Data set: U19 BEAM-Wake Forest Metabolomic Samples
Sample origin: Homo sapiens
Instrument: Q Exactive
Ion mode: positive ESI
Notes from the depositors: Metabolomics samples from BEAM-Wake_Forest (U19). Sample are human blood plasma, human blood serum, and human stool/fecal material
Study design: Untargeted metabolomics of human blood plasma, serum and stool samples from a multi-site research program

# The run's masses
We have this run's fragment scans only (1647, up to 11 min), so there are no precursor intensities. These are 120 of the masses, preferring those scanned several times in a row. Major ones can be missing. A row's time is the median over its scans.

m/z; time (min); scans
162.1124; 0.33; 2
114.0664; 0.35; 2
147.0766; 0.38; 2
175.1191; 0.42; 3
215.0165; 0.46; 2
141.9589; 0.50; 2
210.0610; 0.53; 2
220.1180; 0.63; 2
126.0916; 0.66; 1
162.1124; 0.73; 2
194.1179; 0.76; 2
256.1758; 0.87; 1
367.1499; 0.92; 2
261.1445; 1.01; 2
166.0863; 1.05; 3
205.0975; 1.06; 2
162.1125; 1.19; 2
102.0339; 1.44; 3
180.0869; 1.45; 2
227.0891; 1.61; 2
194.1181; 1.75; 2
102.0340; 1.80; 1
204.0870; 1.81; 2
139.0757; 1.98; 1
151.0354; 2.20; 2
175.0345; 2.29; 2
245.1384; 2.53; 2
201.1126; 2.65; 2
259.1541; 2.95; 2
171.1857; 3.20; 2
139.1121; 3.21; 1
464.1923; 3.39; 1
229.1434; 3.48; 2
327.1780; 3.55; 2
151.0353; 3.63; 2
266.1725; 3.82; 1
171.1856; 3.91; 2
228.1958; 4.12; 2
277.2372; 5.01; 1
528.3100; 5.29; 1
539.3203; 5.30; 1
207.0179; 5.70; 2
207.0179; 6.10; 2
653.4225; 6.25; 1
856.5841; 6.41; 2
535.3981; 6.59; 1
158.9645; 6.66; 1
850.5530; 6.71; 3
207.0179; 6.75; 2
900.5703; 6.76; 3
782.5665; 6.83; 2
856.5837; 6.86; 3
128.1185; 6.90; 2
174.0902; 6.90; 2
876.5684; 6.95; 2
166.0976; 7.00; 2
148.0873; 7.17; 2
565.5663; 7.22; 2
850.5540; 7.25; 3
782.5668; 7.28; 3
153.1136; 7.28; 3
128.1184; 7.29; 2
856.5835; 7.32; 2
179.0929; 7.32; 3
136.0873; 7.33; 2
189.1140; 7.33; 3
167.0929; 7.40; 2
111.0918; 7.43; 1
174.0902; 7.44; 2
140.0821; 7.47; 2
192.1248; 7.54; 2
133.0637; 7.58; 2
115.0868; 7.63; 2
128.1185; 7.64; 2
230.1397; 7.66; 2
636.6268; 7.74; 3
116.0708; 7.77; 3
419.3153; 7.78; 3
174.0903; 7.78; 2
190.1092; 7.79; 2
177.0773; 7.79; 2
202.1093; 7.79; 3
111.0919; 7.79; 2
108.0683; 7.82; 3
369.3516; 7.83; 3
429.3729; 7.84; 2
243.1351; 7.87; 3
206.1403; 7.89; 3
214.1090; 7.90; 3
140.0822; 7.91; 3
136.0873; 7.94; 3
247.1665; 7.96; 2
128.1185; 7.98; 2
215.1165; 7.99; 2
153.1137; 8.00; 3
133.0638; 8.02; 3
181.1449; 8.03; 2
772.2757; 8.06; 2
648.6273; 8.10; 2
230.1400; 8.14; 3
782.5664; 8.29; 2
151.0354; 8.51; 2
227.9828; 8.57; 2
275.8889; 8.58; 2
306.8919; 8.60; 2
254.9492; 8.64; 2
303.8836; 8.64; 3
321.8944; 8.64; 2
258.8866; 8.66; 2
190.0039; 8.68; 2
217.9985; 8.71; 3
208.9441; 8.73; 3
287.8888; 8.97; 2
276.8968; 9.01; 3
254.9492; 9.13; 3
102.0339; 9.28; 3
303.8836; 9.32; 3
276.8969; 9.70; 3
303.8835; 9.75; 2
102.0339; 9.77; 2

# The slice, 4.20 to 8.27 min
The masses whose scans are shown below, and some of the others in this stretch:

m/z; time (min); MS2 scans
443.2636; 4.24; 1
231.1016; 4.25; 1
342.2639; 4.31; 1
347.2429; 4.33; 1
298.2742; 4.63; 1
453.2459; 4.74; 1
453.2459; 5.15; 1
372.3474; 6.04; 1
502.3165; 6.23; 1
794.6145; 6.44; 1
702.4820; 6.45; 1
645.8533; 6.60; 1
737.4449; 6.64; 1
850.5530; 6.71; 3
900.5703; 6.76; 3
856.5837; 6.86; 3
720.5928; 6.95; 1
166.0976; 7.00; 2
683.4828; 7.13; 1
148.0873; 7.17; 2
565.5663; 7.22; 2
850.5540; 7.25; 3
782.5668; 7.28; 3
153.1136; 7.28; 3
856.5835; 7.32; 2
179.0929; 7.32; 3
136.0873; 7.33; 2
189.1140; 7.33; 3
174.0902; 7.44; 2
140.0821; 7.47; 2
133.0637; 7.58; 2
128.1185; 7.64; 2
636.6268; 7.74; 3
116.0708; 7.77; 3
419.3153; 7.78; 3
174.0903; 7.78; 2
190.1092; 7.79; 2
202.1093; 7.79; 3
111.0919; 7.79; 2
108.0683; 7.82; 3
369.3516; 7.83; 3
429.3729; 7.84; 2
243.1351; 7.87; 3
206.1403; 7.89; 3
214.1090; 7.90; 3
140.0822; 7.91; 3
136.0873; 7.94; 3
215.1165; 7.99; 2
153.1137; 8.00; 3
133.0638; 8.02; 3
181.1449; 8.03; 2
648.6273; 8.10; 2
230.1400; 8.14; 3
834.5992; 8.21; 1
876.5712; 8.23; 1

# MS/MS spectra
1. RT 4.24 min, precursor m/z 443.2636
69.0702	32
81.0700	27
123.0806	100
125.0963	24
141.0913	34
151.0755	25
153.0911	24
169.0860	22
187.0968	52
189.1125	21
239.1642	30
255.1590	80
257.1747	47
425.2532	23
The ion is C23H39O8+. (p = 0.98).
Peak formulas, by exact mass: m/z 69.0702 C5H9+; m/z 81.0700 C6H9+; m/z 123.0806 C8H11O+; m/z 125.0963 C8H13O+; m/z 141.0913 C8H13O2+; m/z 151.0755 C9H11O2+; m/z 153.0911 C9H13O2+; m/z 169.0860 C9H13O3+; m/z 187.0968 C9H15O4+; m/z 189.1125 C9H17O4+; m/z 239.1642 C14H23O3+; m/z 255.1590 C14H23O4+; m/z 257.1747 C14H25O4+; m/z 425.2532 C23H37O7+ (loss of H2O)

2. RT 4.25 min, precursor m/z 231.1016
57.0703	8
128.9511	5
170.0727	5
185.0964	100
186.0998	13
Likely formula C14H14O3 ([M+H]+, ion C14H15O3+). (p = 0.95). Likely class: Naphthalenes.
Peak formulas, by exact mass: m/z 57.0703 C4H9+; m/z 185.0964 C13H13O+ (loss of CH2O2)

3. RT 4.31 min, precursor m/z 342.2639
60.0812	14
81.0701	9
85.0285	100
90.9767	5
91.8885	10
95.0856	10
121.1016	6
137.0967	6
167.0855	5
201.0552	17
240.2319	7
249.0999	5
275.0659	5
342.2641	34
Ion formula probably C19H36NO4+. (p = 0.83). Likely class: Fatty Acyls.
Peak formulas, by exact mass: m/z 60.0812 C3H10N+; m/z 81.0701 C6H9+; m/z 85.0285 C4H5O2+; m/z 95.0856 C7H11+; m/z 121.1016 C9H13+; m/z 137.0967 C9H13O+; m/z 167.0855 C13H11+; m/z 240.2319 C15H30NO+; m/z 342.2641 C19H36NO4+ (precursor)

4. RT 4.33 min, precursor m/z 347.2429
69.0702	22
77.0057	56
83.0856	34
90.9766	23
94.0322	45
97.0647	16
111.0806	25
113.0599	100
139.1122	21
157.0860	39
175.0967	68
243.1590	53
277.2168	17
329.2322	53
Likely formula C18H34O6 ([M+H]+, ion C18H35O6+). (p = 0.96). Likely class: Fatty Acyls.
Peak formulas, by exact mass: m/z 69.0702 C5H9+; m/z 83.0856 C6H11+; m/z 97.0647 C6H9O+; m/z 111.0806 C7H11O+; m/z 113.0599 C6H9O2+; m/z 139.1122 C9H15O+; m/z 157.0860 C8H13O3+; m/z 175.0967 C8H15O4+; m/z 243.1590 C13H23O4+; m/z 329.2322 C18H33O5+ (loss of H2O)

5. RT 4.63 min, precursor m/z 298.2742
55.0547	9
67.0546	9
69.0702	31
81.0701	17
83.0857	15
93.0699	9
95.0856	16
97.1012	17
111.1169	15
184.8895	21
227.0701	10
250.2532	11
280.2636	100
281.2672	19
Likely formula C18H35NO2 ([M+H]+, ion C18H36NO2+). (p = 0.82).
Peak formulas, by exact mass: m/z 55.0547 C4H7+; m/z 67.0546 C5H7+; m/z 69.0702 C5H9+; m/z 81.0701 C6H9+; m/z 83.0857 C6H11+; m/z 93.0699 C7H9+; m/z 95.0856 C7H11+; m/z 97.1012 C7H13+; m/z 111.1169 C8H15+; m/z 250.2532 C17H32N+ (loss of CH4O2); m/z 280.2636 C18H34NO+ (loss of H2O)

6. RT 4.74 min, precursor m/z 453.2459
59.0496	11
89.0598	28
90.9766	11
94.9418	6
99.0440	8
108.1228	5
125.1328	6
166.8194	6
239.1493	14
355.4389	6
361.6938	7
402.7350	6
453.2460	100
Likely formula C22H38O8 ([M+Na]+, ion C22H38NaO8+). This ion alone may not settle the call. (p = 0.91).
Peak formulas, by exact mass: m/z 59.0496 C3H7O+; m/z 89.0598 C4H9O2+; m/z 99.0440 C5H7O2+; m/z 125.1328 C9H17+; m/z 239.1493 C10H23O6+; m/z 453.2460 C22H38NaO8+ (precursor)

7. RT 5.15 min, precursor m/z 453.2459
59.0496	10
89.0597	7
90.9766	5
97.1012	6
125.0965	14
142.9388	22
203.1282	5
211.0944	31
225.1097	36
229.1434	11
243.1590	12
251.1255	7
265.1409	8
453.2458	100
Likely formula C22H38O8 ([M+Na]+, ion C22H38NaO8+). This ion alone may not settle the call. (p = 0.92).
Peak formulas, by exact mass: m/z 59.0496 C3H7O+; m/z 89.0597 C4H9O2+; m/z 97.1012 C7H13+; m/z 125.0965 C8H13O+; m/z 203.1282 C10H19O4+; m/z 211.0944 C9H16NaO4+; m/z 225.1097 C10H18NaO4+; m/z 229.1434 C12H21O4+; m/z 243.1590 C13H23O4+; m/z 251.1255 C12H20NaO4+; m/z 265.1409 C13H22NaO4+; m/z 453.2458 C22H38NaO8+ (precursor)

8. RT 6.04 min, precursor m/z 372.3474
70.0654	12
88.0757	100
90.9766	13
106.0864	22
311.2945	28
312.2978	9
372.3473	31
Likely formula C22H45NO3 ([M+H]+, ion C22H46NO3+). (p = 0.96). Likely class: Fatty Acyls.
Peak formulas, by exact mass: m/z 70.0654 C4H8N+; m/z 88.0757 C4H10NO+; m/z 106.0864 C4H12NO2+; m/z 311.2945 C20H39O2+ (loss of C2H7NO); m/z 372.3473 C22H46NO3+ (precursor)
Candidates for C22H45NO3 [M+H]+, with the chance of each: N,N-bis(2-hydroxyethyl)octadecanamide, CCCCCCCCCCCCCCCCCC(=O)N(CCO)CCO: 0.28; 2-(2-hydroxyethylamino)ethyl octadecanoate, CCCCCCCCCCCCCCCCCC(=O)OCCNCCO: 0.24; none of these: 0.48

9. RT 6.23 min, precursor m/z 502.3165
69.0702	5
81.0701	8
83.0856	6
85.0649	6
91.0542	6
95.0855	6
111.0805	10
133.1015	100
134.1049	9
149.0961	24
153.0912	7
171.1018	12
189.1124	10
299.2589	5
The ion is C29H44NO6+. (p = 1.00). Likely class: Benzene and substituted derivatives.
Peak formulas, by exact mass: m/z 69.0702 C5H9+; m/z 81.0701 C6H9+; m/z 83.0856 C6H11+; m/z 85.0649 C5H9O+; m/z 91.0542 C7H7+; m/z 95.0855 C7H11+; m/z 111.0805 C7H11O+; m/z 133.1015 C10H13+; m/z 149.0961 C10H13O+; m/z 153.0912 C9H13O2+; m/z 171.1018 C9H15O3+; m/z 189.1124 C9H17O4+; m/z 299.2589 C18H35O3+

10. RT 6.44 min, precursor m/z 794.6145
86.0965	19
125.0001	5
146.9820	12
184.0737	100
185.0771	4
Ion formula probably C43H86N3NaO6P+. This ion alone may not settle the call. (p = 0.76).
Peak formulas, by exact mass: m/z 86.0965 C5H12N+; m/z 146.9820 C2H5NaO4P+

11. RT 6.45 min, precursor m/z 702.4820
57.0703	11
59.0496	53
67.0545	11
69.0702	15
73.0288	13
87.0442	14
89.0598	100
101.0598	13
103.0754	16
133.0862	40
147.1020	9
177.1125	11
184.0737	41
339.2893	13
Small ions: 147.1020 C7H15O3+, 133.0862 C6H13O3+, 103.0754 C5H11O2+, 101.0598 C5H9O2+, 89.0598 C4H9O2+, 87.0442 C4H7O2+, 73.0288 C3H5O2+, 69.0702 C5H9+, 67.0545 C5H7+, 59.0496 C3H7O+, 57.0703 C4H9+. Possible markers: 133.0862 (polyethylene glycol unit), 89.0598 (polyethylene glycol unit).

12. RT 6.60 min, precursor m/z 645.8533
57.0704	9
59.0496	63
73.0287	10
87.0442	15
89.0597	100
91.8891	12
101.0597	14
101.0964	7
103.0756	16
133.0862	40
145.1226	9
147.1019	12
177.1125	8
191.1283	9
Small ions: 147.1019 C7H15O3+, 145.1226 C8H17O2+, 133.0862 C6H13O3+, 103.0756 C5H11O2+, 101.0964 C6H13O+, 101.0597 C5H9O2+, 89.0597 C4H9O2+, 87.0442 C4H7O2+, 73.0287 C3H5O2+, 59.0496 C3H7O+, 57.0704 C4H9+. Possible markers: 133.0862 (polyethylene glycol unit), 89.0597 (polyethylene glycol unit).

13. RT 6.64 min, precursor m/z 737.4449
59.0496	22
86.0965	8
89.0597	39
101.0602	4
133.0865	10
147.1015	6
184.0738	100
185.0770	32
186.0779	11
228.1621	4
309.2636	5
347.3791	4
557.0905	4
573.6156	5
Small ions: 147.1015 C7H15O3+, 133.0865 C6H13O3+, 89.0597 C4H9O2+, 86.0965 C5H12N+, 59.0496 C3H7O+. Possible markers: 89.0597 (polyethylene glycol unit).

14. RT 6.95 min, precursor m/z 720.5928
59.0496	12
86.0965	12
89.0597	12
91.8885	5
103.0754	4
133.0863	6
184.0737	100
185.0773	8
ether phosphatidylcholine; PC O-32:0; C40H82NO7P; [M+H]+. Sum composition; the individual chains are not resolved.
Peak formulas, by exact mass: m/z 59.0496 C3H7O+; m/z 86.0965 C5H12N+; m/z 103.0754 C5H11O2+; m/z 184.0737 C5H15NO4P+

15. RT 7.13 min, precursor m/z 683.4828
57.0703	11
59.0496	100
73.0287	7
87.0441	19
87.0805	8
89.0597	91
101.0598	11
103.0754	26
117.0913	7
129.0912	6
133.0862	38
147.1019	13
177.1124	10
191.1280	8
Small ions: 147.1019 C7H15O3+, 133.0862 C6H13O3+, 129.0912 C7H13O2+, 117.0913 C6H13O2+, 103.0754 C5H11O2+, 101.0598 C5H9O2+, 89.0597 C4H9O2+, 87.0805 C5H11O+, 87.0441 C4H7O2+, 73.0287 C3H5O2+, 59.0496 C3H7O+, 57.0703 C4H9+. Possible markers: 133.0862 (polyethylene glycol unit), 89.0597 (polyethylene glycol unit). Formula candidates: C37H67N2O9+ 0.10.

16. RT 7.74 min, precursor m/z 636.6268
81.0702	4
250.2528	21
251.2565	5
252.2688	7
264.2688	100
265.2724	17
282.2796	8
[M+H]+ of Cer 18:1;O2/23:0, C41H81NO3 (rule-based lipid annotation).
Peak formulas, by exact mass: m/z 81.0702 C6H9+; m/z 250.2528 C17H32N+; m/z 252.2688 C17H34N+; m/z 264.2688 C18H34N+; m/z 282.2796 C18H36NO+

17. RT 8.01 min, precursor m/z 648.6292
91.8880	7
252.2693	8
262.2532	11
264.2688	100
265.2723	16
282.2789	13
Cer 18:1;O2/24:1, C42H81NO3, [M+H]+; ceramide by its class-specific fragments.
Peak formulas, by exact mass: m/z 252.2693 C17H34N+; m/z 262.2532 C18H32N+; m/z 264.2688 C18H34N+; m/z 282.2789 C18H36NO+

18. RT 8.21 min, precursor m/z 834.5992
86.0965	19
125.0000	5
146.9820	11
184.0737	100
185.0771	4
[M+H]+ of PC 40:6, C48H84NO8P. (p = 0.97).
Peak formulas, by exact mass: m/z 86.0965 C5H12N+; m/z 125.0000 C2H6O4P+; m/z 184.0737 C5H15NO4P+

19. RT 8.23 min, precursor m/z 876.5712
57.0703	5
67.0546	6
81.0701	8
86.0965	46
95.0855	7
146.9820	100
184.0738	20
Small ions: 95.0855 C7H11+, 86.0965 C5H12N+, 81.0701 C6H9+, 67.0546 C5H7+.

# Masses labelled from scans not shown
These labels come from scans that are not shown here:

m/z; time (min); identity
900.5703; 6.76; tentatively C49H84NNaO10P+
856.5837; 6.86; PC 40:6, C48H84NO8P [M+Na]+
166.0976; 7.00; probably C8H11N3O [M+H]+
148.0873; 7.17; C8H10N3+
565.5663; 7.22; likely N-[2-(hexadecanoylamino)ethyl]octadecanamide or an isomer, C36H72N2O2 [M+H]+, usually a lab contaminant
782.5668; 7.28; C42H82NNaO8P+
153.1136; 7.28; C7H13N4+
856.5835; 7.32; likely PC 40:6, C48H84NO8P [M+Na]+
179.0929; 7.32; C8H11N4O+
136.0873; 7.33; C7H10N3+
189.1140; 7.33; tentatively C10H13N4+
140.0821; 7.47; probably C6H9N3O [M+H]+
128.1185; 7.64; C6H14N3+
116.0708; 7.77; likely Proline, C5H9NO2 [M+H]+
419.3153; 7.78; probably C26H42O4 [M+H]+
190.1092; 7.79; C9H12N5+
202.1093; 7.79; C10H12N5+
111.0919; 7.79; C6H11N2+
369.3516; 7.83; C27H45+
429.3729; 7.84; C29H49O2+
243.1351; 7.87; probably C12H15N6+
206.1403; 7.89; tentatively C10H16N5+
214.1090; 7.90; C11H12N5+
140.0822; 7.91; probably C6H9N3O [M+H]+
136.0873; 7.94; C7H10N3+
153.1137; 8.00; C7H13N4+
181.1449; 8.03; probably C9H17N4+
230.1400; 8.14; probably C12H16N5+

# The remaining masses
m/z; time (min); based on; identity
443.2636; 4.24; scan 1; C23H39O8+
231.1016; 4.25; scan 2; probably C14H14O3 [M+H]+
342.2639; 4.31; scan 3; tentatively C19H36NO4+
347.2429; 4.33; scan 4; probably C18H34O6 [M+H]+
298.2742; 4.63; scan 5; probably C18H35NO2 [M+H]+
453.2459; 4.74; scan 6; probably C22H38O8 [M+Na]+
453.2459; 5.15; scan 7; probably C22H38O8 [M+Na]+
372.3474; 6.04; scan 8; probably C22H45NO3 [M+H]+
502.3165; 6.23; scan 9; C29H44NO6+
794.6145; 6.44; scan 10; tentatively C43H86N3NaO6P+
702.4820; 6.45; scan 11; unlabelled
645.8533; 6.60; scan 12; unlabelled
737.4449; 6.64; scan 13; unlabelled
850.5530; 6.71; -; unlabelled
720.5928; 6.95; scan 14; PC O-32:0, C40H82NO7P [M+H]+
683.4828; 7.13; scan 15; unlabelled
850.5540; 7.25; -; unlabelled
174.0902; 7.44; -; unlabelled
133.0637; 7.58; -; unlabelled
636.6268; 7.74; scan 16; Cer 18:1;O2/23:0, C41H81NO3 [M+H]+
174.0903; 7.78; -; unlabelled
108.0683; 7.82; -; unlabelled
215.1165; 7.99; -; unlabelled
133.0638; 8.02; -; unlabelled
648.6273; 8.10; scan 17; Cer 18:1;O2/24:1, C42H81NO3 [M+H]+
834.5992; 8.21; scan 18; PC 40:6, C48H84NO8P [M+H]+
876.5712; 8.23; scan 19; unlabelled